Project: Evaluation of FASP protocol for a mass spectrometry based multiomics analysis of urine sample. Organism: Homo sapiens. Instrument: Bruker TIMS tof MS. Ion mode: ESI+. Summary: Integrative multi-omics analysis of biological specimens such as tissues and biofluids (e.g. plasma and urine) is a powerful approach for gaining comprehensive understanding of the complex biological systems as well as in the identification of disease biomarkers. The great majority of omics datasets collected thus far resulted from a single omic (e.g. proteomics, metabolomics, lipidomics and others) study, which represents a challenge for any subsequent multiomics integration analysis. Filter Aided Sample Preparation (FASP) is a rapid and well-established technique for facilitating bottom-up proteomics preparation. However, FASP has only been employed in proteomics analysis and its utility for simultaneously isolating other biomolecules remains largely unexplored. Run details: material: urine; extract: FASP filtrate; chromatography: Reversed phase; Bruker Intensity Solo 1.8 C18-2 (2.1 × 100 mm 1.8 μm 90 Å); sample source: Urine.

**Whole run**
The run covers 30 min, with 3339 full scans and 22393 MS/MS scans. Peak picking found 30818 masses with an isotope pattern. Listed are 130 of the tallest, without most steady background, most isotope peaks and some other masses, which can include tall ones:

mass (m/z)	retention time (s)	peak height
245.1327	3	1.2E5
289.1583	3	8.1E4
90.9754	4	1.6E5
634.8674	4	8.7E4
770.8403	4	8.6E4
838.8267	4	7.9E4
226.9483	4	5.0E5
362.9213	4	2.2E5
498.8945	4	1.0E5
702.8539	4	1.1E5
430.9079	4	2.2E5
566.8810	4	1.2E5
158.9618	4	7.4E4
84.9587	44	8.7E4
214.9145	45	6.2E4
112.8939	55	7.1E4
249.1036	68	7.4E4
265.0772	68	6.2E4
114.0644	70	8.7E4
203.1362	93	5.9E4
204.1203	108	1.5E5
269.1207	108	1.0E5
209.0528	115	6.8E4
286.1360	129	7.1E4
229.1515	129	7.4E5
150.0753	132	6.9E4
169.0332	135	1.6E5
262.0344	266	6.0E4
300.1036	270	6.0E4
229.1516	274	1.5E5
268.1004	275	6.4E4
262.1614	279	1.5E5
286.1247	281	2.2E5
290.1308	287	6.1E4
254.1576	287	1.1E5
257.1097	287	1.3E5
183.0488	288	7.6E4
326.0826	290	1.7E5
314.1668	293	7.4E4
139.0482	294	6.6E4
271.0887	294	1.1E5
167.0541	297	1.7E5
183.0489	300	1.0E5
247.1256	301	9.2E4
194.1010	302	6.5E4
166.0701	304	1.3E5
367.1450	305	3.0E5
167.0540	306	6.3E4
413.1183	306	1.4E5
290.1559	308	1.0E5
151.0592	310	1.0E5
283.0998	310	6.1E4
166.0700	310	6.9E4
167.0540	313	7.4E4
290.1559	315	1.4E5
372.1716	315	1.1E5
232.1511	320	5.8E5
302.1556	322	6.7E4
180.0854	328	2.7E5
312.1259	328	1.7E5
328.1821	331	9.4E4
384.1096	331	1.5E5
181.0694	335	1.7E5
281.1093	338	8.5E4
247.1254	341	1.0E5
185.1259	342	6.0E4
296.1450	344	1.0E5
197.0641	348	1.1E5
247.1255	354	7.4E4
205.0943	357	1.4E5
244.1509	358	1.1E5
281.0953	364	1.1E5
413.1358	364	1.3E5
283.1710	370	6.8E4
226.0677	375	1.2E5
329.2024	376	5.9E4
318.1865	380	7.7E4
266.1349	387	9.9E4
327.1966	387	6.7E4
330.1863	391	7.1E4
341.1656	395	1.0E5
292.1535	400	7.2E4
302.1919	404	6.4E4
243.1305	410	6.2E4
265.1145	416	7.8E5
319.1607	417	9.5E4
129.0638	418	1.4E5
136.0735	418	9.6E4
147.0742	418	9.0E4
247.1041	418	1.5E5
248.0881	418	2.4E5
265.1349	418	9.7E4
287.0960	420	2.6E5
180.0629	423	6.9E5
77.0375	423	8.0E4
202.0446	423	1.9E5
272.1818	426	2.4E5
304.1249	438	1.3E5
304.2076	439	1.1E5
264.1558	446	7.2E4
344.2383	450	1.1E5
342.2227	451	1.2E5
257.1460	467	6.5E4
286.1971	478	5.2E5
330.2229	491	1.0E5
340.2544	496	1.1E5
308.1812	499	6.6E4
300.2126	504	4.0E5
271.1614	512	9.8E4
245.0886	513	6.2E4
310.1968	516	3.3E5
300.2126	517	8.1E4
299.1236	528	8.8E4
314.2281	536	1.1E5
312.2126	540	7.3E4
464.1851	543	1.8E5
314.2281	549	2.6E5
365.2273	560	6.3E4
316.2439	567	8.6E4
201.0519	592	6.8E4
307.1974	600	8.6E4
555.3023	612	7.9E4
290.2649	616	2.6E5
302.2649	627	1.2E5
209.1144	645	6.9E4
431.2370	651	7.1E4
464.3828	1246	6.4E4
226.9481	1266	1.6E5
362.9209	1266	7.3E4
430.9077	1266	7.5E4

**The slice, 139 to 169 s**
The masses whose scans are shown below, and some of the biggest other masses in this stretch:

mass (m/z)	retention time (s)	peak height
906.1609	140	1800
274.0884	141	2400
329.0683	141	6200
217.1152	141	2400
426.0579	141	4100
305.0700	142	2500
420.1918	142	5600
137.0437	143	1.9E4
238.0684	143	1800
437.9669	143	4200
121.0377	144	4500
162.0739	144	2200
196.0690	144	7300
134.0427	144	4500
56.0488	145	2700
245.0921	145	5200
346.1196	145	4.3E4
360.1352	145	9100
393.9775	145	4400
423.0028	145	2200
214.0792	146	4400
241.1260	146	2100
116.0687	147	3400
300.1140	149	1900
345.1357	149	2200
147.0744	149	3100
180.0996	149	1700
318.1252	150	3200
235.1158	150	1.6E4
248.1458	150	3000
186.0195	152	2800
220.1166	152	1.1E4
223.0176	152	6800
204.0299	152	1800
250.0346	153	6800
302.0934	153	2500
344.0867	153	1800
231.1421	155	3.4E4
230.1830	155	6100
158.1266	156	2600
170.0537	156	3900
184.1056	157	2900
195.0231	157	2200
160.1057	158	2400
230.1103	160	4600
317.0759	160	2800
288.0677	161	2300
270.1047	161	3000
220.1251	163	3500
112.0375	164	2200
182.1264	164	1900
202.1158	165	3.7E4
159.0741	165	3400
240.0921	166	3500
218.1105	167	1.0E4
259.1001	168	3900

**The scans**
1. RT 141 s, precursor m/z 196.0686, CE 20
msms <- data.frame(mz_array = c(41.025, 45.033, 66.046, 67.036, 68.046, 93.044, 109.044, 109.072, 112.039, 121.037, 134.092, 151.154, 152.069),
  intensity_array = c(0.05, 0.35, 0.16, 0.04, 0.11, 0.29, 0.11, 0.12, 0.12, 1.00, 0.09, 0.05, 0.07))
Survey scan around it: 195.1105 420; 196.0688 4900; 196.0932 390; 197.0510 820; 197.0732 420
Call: Ion formula C8H10N3O3+; adduct and structure open. A better scan would help confirm this. Some main peaks are unassigned, so the spectrum may be mixed.

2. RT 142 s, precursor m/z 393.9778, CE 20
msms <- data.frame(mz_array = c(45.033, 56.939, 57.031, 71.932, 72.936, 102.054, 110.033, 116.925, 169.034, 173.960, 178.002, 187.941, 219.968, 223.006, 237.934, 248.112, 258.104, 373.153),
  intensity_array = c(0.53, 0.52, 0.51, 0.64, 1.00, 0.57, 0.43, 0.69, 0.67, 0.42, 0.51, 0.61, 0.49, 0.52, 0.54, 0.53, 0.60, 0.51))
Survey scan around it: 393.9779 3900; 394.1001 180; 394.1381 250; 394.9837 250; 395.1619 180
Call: By mass alone: 102.054 C4H8NO2+, 45.033 C2H5O+.

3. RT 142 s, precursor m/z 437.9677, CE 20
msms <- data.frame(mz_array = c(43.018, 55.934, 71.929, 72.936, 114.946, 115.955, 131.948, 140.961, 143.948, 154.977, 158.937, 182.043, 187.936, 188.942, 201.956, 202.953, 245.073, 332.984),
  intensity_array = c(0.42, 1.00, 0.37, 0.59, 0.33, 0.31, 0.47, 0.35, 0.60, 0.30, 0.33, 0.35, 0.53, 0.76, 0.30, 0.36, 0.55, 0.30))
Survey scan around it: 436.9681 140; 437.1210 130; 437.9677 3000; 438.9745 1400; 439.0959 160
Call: Likely inorganic or metal-containing ion. Estimated probability 0.65.

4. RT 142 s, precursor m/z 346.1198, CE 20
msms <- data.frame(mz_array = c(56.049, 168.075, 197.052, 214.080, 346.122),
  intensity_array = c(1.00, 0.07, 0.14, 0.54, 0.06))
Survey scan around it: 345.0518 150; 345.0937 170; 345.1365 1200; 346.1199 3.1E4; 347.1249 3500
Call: [M+H]+ of C13H19N3O8; best candidate, uncertain: 3-(3-amino-3-carboxypropyl)uridine, NC(CCn1c(=O)ccn(C2OC(CO)C(O)C2O)c1=O)C(=O)O. Estimated probability 0.68. Class: Pyrimidine nucleosides.
Ranked candidates for C13H19N3O8 [M+H]+: 3-(3-amino-3-carboxypropyl)uridine, NC(CCn1c(=O)ccn(C2OC(CO)C(O)C2O)c1=O)C(=O)O, p=0.68 | NC(CC(=O)O)Cn1c(=O)ccn(C2OC(CO)C(O)C2O)c1=O, p=0.03 | something else, p=0.29
Peak formulas, by exact mass: 346.122 precursor | 214.080 C8H12N3O4+ | 168.075 C7H10N3O2+ | 56.049 C3H6N+

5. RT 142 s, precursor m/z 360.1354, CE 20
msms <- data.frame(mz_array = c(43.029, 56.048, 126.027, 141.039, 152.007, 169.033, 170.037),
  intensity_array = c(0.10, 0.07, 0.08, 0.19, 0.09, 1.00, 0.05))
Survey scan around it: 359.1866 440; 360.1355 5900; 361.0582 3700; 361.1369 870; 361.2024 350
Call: By mass alone: 56.048 C3H6N+. Candidate ion formulas, none certain: C14H22N3O8+, score 0.21.

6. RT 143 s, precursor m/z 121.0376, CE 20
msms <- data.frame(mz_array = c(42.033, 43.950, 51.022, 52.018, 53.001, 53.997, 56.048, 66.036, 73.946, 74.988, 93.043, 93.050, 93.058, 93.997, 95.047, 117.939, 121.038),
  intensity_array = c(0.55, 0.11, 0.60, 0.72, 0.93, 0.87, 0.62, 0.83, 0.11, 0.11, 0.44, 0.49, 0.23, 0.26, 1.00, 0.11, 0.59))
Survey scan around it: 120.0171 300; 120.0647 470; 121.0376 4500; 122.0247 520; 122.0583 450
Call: Ion formula probably C6H5N2O+. A better scan would help confirm this.

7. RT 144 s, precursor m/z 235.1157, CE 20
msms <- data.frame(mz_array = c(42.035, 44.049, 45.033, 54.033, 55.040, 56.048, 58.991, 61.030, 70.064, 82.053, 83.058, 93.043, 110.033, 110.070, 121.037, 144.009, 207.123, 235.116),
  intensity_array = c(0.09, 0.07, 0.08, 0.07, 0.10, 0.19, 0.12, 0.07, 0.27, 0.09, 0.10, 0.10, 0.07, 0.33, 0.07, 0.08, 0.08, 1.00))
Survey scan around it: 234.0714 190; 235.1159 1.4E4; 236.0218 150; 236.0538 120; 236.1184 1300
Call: [M+H]+ of C11H14N4O2; best candidate, uncertain: Cyclo(his-pro), O=C1C(Cc2cnc[nH]2)N=C(O)C2CCCN12. Estimated probability 0.61. Class: Carboxylic acids and derivatives.
Ranked candidates for C11H14N4O2 [M+H]+: Cyclo(his-pro), O=C1C(Cc2cnc[nH]2)N=C(O)C2CCCN12, p=0.61 | something else, p=0.39
Peak formulas, by exact mass: 235.116 precursor | 207.123 C10H15N4O+ loss of CO | 110.070 C5H8N3+ | 110.033 C4H4N3O+ | 93.043 C5H5N2+ | 83.058 C4H7N2+ | 70.064 C4H8N+ | 61.030 C2H5O2+ | 56.048 C3H6N+ | 54.033 C3H4N+ | 45.033 C2H5O+ | 44.049 C2H6N+ | 42.035 C2H4N+

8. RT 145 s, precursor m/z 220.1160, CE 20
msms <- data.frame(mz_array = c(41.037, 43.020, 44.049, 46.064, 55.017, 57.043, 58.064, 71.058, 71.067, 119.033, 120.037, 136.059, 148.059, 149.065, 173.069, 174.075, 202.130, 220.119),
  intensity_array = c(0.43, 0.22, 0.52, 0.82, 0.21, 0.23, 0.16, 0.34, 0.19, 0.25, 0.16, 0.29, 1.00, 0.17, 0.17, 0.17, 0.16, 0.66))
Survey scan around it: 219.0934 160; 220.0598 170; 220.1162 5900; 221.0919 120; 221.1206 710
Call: Ion formula probably C9H18NO5+. A better scan would help confirm this. Estimated probability 0.85.
Peak formulas, by exact mass: 220.119 precursor | 174.075 C7H12NO4+ loss of C2H6O | 148.059 C5H10NO4+ loss of C4H8O | 136.059 C4H10NO4+ loss of C5H8O | 119.033 C4H7O4+ | 58.064 C3H8N+ | 55.017 C3H3O+ | 46.064 C2H8N+ | 44.049 C2H6N+ | 41.037 C3H5+

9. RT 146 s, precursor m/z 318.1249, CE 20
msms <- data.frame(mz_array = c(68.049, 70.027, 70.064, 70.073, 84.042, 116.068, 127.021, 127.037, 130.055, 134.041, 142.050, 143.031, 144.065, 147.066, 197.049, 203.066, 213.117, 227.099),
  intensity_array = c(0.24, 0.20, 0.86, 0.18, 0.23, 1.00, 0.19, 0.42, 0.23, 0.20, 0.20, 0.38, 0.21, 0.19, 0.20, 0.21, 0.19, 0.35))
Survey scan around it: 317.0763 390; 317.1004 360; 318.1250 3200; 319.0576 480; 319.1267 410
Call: By mass alone: 70.064 C4H8N+, 70.027 C3H4NO+. Commonly read as 70.064 (proline immonium), though other structures fit.

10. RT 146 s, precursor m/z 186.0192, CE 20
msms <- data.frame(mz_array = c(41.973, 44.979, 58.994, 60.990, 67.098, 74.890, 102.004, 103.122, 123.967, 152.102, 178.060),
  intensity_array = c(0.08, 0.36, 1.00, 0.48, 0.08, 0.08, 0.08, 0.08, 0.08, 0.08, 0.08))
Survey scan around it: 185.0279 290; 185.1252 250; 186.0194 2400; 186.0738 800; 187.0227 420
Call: Candidate ion formulas, none certain: C7H8NO3S+, score 0.57. If right, neutral C7H7NO3S, [M+H]+. Assuming C7H8NO3S+: assigned product ions: 60.990 CHO3+, 58.994 C2H3S+, 44.979 CHS+.

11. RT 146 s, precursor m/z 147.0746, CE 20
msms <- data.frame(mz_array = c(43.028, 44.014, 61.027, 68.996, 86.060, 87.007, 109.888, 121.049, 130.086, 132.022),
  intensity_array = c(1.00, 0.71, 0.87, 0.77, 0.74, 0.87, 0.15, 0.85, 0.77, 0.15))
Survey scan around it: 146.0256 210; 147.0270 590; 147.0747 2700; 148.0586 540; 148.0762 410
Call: Ion formula probably C5H11N2O3+. A better scan would help confirm this. Estimated probability 0.87.
Peak formulas, by exact mass: 87.007 C3H3O3+ loss of C2H8N2 | 86.060 C4H8NO+ loss of CH3NO2 | 68.996 C3HO2+ | 61.027 C2H5O2+ loss of C3H6N2O | 44.014 CH2NO+

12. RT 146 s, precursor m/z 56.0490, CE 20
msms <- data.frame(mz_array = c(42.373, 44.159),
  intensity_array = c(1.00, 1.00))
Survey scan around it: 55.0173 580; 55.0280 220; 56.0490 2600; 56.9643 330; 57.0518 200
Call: Ion formula probably C3H6N+. May be an in-source fragment. Some main peaks are unassigned, so the spectrum may be mixed.

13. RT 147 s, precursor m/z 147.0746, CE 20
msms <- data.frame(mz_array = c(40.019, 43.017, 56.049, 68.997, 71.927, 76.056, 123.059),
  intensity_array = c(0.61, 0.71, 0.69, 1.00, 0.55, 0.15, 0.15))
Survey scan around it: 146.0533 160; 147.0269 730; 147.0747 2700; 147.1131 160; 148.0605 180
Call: Ion formula probably C5H11N2O3+. Estimated probability 0.73.
Peak formulas, by exact mass: 68.997 C3HO2+ | 56.049 C3H6N+ loss of C2H5NO3 | 43.017 C2H3O+ | 40.019 C2H2N+

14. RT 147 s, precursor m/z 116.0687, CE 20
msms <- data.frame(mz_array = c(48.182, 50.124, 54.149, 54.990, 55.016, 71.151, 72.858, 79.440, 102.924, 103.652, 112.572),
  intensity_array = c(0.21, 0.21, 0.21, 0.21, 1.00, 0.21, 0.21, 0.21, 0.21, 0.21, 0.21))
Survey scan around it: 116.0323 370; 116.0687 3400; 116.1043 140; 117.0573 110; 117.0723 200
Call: Ion formula probably C5H10NO2+. A better scan would help confirm this. Some main peaks are unassigned, so the spectrum may be mixed.

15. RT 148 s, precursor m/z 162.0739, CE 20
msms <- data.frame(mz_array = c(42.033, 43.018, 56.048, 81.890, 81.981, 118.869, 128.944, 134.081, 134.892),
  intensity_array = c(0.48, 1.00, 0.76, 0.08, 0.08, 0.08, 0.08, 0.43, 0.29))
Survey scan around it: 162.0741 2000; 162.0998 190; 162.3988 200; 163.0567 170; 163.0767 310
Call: [M+H]+ of C6H11NO4; best candidate, uncertain: Aminoadipate, NC(CCCC(=O)O)C(=O)O. Estimated probability 0.66. Class: Carboxylic acids and derivatives. A better scan would help confirm this.
Ranked candidates for C6H11NO4 [M+H]+: Aminoadipate, NC(CCCC(=O)O)C(=O)O, p=0.66 | something else, p=0.34
Peak formulas, by exact mass: 134.081 C5H12NO3+ loss of CO | 56.048 C3H6N+ | 43.018 C2H3O+ | 42.033 C2H4N+

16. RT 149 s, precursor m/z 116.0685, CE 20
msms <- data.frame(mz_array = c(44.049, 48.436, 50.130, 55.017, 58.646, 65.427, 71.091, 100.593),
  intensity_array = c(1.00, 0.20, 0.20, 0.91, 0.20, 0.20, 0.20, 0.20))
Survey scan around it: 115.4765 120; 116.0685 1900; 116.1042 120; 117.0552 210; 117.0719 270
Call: Ion formula probably C5H10NO2+. A better scan would help confirm this. Estimated probability 0.83.
Peak formulas, by exact mass: 55.017 C3H3O+ loss of C2H7NO | 44.049 C2H6N+ loss of C3H4O2

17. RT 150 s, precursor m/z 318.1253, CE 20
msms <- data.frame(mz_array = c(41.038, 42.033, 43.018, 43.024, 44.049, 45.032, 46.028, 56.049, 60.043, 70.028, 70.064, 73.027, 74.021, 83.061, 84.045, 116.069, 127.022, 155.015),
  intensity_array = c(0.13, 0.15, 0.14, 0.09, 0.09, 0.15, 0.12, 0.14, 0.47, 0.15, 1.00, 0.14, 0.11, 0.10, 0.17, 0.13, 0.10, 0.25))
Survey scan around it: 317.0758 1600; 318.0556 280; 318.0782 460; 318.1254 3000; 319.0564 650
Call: Candidate ion formulas, none certain: C16H20N3O2S+, score 0.57. If right, neutral C16H19N3O2S, [M+H]+. Assuming C16H20N3O2S+: fragments: 155.015 C7H7O2S+, 127.022 C6H7OS+, 116.069 C5H10NO2+, 84.045 C4H6NO+, 83.061 C4H7N2+, 73.027 C3H5O2+, 70.064 C4H8N+, 70.028 C3H4NO+, 60.043 C2H6NO+, 56.049 C3H6N+, 46.028 CH4NO+, 44.049 C2H6N+, 43.018 C2H3O+, 42.033 C2H4N+, 41.038 C3H5+.

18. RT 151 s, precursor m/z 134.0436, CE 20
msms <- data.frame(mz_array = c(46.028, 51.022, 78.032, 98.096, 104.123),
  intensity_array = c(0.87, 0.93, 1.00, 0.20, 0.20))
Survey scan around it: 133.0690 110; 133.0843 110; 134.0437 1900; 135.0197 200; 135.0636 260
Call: Ion formula probably C4H8NO4+. Estimated probability 0.64.
Ranked candidates for C4H7NO4 [M+H]+: Iminodiacetic acid, O=C(O)CNCC(=O)O, p=0.14 | something else, p=0.86
Peak formulas, by exact mass: 46.028 CH4NO+ loss of C3H4O3

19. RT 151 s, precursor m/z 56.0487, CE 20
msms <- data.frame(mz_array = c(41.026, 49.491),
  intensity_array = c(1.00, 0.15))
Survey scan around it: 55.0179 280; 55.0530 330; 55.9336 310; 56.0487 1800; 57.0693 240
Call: Ion formula C3H6N+; adduct and structure open. May be an in-source fragment. Estimated probability 0.91.

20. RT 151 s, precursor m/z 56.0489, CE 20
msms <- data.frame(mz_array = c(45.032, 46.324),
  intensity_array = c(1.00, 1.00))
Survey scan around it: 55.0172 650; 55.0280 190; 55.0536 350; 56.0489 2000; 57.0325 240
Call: Ion formula C3H6N+; adduct and structure open. May be an in-source fragment. Some main peaks are unassigned, so the spectrum may be mixed.

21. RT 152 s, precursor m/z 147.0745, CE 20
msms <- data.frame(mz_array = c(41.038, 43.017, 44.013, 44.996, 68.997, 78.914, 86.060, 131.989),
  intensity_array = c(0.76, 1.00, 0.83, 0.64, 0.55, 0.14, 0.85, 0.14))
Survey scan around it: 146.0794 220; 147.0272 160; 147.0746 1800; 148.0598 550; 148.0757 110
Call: Ion formula probably C5H11N2O3+. Estimated probability 0.68.
Peak formulas, by exact mass: 86.060 C4H8NO+ loss of CH3NO2 | 68.997 C3HO2+ | 44.996 CHO2+ | 44.013 CH2NO+ | 43.017 C2H3O+ | 41.038 C3H5+

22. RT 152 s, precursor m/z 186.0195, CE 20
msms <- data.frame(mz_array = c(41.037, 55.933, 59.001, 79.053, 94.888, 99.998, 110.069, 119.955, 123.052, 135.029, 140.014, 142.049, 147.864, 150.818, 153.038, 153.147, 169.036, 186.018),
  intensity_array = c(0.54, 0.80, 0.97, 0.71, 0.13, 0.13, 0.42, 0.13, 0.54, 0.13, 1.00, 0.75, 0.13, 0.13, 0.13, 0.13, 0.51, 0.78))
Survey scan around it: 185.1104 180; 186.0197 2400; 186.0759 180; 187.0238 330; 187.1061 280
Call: Precursor loses CH2O2 to 140.014. By mass alone: 41.037 C3H5+.

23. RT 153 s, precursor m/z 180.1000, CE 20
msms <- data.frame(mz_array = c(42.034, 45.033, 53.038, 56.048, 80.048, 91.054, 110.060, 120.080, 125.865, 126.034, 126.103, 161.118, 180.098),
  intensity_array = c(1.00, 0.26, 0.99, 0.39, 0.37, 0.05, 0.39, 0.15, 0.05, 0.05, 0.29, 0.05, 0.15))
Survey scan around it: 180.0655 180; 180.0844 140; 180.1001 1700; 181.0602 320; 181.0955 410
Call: Likely formula C10H13NO2 ([M+H]+, ion C10H14NO2+). A better scan would help confirm this. Estimated probability 0.86.
Ranked candidates for C10H13NO2 [M+H]+: Methyl 2-(dimethylamino)benzoate, COC(=O)c1ccccc1N(C)C, p=0.25 | methyl 4-(dimethylamino)benzoate, COC(=O)c1ccc(N(C)C)cc1, p=0.04 | something else, p=0.71
Peak formulas, by exact mass: 120.080 C8H10N+ loss of C2H4O2 | 110.060 C6H8NO+ loss of C4H6O | 91.054 C7H7+ loss of C3H7NO2 | 80.048 C5H6N+ | 56.048 C3H6N+ | 53.038 C4H5+ | 45.033 C2H5O+ | 42.034 C2H4N+

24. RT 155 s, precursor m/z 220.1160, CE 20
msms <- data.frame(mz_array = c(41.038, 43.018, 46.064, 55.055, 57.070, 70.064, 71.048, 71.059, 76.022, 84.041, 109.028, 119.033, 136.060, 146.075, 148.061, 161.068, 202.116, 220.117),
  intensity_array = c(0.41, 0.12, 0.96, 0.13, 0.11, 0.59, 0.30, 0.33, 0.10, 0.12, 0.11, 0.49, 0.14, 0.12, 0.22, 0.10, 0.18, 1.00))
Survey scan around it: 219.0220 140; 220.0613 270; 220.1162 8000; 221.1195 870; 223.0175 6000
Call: Ion formula probably C9H18NO5+. A better scan would help confirm this. Estimated probability 0.85.
Peak formulas, by exact mass: 220.117 precursor | 148.061 C5H10NO4+ loss of C4H8O | 136.060 C4H10NO4+ loss of C5H8O | 119.033 C4H7O4+ | 109.028 C6H5O2+ | 71.048 C4H7O+ | 70.064 C4H8N+ | 57.070 C4H9+ | 55.055 C4H7+ | 46.064 C2H8N+ | 43.018 C2H3O+ | 41.038 C3H5+

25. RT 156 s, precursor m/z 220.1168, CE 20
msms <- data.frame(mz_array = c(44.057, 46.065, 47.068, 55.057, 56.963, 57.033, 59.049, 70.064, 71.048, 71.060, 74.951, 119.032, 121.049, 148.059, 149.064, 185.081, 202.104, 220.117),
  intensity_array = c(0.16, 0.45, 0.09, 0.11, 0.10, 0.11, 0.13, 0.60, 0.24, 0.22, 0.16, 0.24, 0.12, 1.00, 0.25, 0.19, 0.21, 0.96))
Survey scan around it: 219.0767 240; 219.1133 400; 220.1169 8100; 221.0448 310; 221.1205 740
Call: Ion formula probably C9H18NO5+. Estimated probability 0.87.
Peak formulas, by exact mass: 220.117 precursor | 202.104 C9H16NO4+ loss of H2O | 185.081 C9H13O4+ loss of H2O + NH3 | 148.059 C5H10NO4+ loss of C4H8O | 121.049 C4H9O4+ loss of C5H9NO | 119.032 C4H7O4+ | 71.048 C4H7O+ | 70.064 C4H8N+ | 59.049 C3H7O+ | 57.033 C3H5O+ | 46.065 C2H8N+

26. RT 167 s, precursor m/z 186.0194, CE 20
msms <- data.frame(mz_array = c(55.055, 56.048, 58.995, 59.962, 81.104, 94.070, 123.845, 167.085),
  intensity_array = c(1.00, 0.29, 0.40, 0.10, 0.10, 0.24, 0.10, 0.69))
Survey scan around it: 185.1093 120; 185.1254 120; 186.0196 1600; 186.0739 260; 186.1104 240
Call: Ion formula probably C7H8NO3S+. May be an in-source fragment. Estimated probability 0.73.
Peak formulas, by exact mass: 58.995 C2H3S+ | 56.048 C3H6N+ | 55.055 C4H7+

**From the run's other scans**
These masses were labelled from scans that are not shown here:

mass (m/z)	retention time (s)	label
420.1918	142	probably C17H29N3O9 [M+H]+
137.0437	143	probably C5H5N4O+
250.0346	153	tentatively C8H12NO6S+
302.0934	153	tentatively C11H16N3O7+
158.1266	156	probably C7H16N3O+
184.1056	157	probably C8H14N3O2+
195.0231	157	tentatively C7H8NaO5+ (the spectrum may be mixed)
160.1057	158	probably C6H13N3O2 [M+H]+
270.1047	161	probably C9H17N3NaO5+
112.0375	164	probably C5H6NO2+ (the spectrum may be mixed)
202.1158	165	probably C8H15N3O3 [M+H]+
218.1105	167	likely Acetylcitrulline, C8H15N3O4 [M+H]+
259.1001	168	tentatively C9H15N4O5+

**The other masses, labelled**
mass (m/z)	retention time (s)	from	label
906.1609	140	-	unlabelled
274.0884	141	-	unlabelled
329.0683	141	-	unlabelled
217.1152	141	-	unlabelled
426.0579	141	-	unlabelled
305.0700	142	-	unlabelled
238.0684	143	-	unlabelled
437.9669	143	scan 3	probably an inorganic or metal-containing ion
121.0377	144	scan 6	tentatively C6H5N2O+
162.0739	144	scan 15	tentatively Aminoadipate, C6H11NO4 [M+H]+
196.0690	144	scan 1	probably C8H10N3O3+ (the spectrum may be mixed)
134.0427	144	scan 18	tentatively C4H8NO4+
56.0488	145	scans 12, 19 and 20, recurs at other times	tentatively C3H6N+ (the spectrum may be mixed) (perhaps background, or a peak's tail)
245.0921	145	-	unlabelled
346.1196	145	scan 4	tentatively 3-(3-amino-3-carboxypropyl)uridine, C13H19N3O8 [M+H]+
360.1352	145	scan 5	unlabelled
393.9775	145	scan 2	unlabelled
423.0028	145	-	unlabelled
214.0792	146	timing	probably an in-source fragment of the molecule that gives 346.1196 (tentatively 3-(3-amino-3-carboxypropyl)uridine)
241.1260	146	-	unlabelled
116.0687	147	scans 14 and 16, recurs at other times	tentatively C5H10NO2+ (the spectrum may be mixed) (perhaps background, or a peak's tail)
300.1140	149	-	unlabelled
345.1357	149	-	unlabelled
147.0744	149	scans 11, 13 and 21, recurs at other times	tentatively C5H11N2O3+ (perhaps background, or a peak's tail)
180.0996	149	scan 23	probably C10H13NO2 [M+H]+
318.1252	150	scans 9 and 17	unlabelled
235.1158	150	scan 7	tentatively Cyclo(his-pro), C11H14N4O2 [M+H]+
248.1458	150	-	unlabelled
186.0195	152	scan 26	tentatively C7H8NO3S+
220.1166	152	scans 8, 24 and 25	tentatively C9H18NO5+
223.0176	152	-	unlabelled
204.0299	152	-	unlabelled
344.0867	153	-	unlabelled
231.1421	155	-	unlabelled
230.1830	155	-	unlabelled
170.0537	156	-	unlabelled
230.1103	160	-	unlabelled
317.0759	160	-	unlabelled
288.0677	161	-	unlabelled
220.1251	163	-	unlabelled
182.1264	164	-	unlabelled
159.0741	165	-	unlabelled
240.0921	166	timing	probably [M+Na]+ of the molecule that gives 218.1105 (likely Acetylcitrulline)

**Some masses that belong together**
- At 145 s, 2 masses probably come from one molecule, tentatively 3-(3-amino-3-carboxypropyl)uridine (C13H19N3O8): 346.1196 [M+H]+ and 214.0792 fragment.
- At 167 s, 2 masses probably come from one molecule, likely Acetylcitrulline (C8H15N3O4): 218.1105 [M+H]+ and 240.0921 [M+Na]+.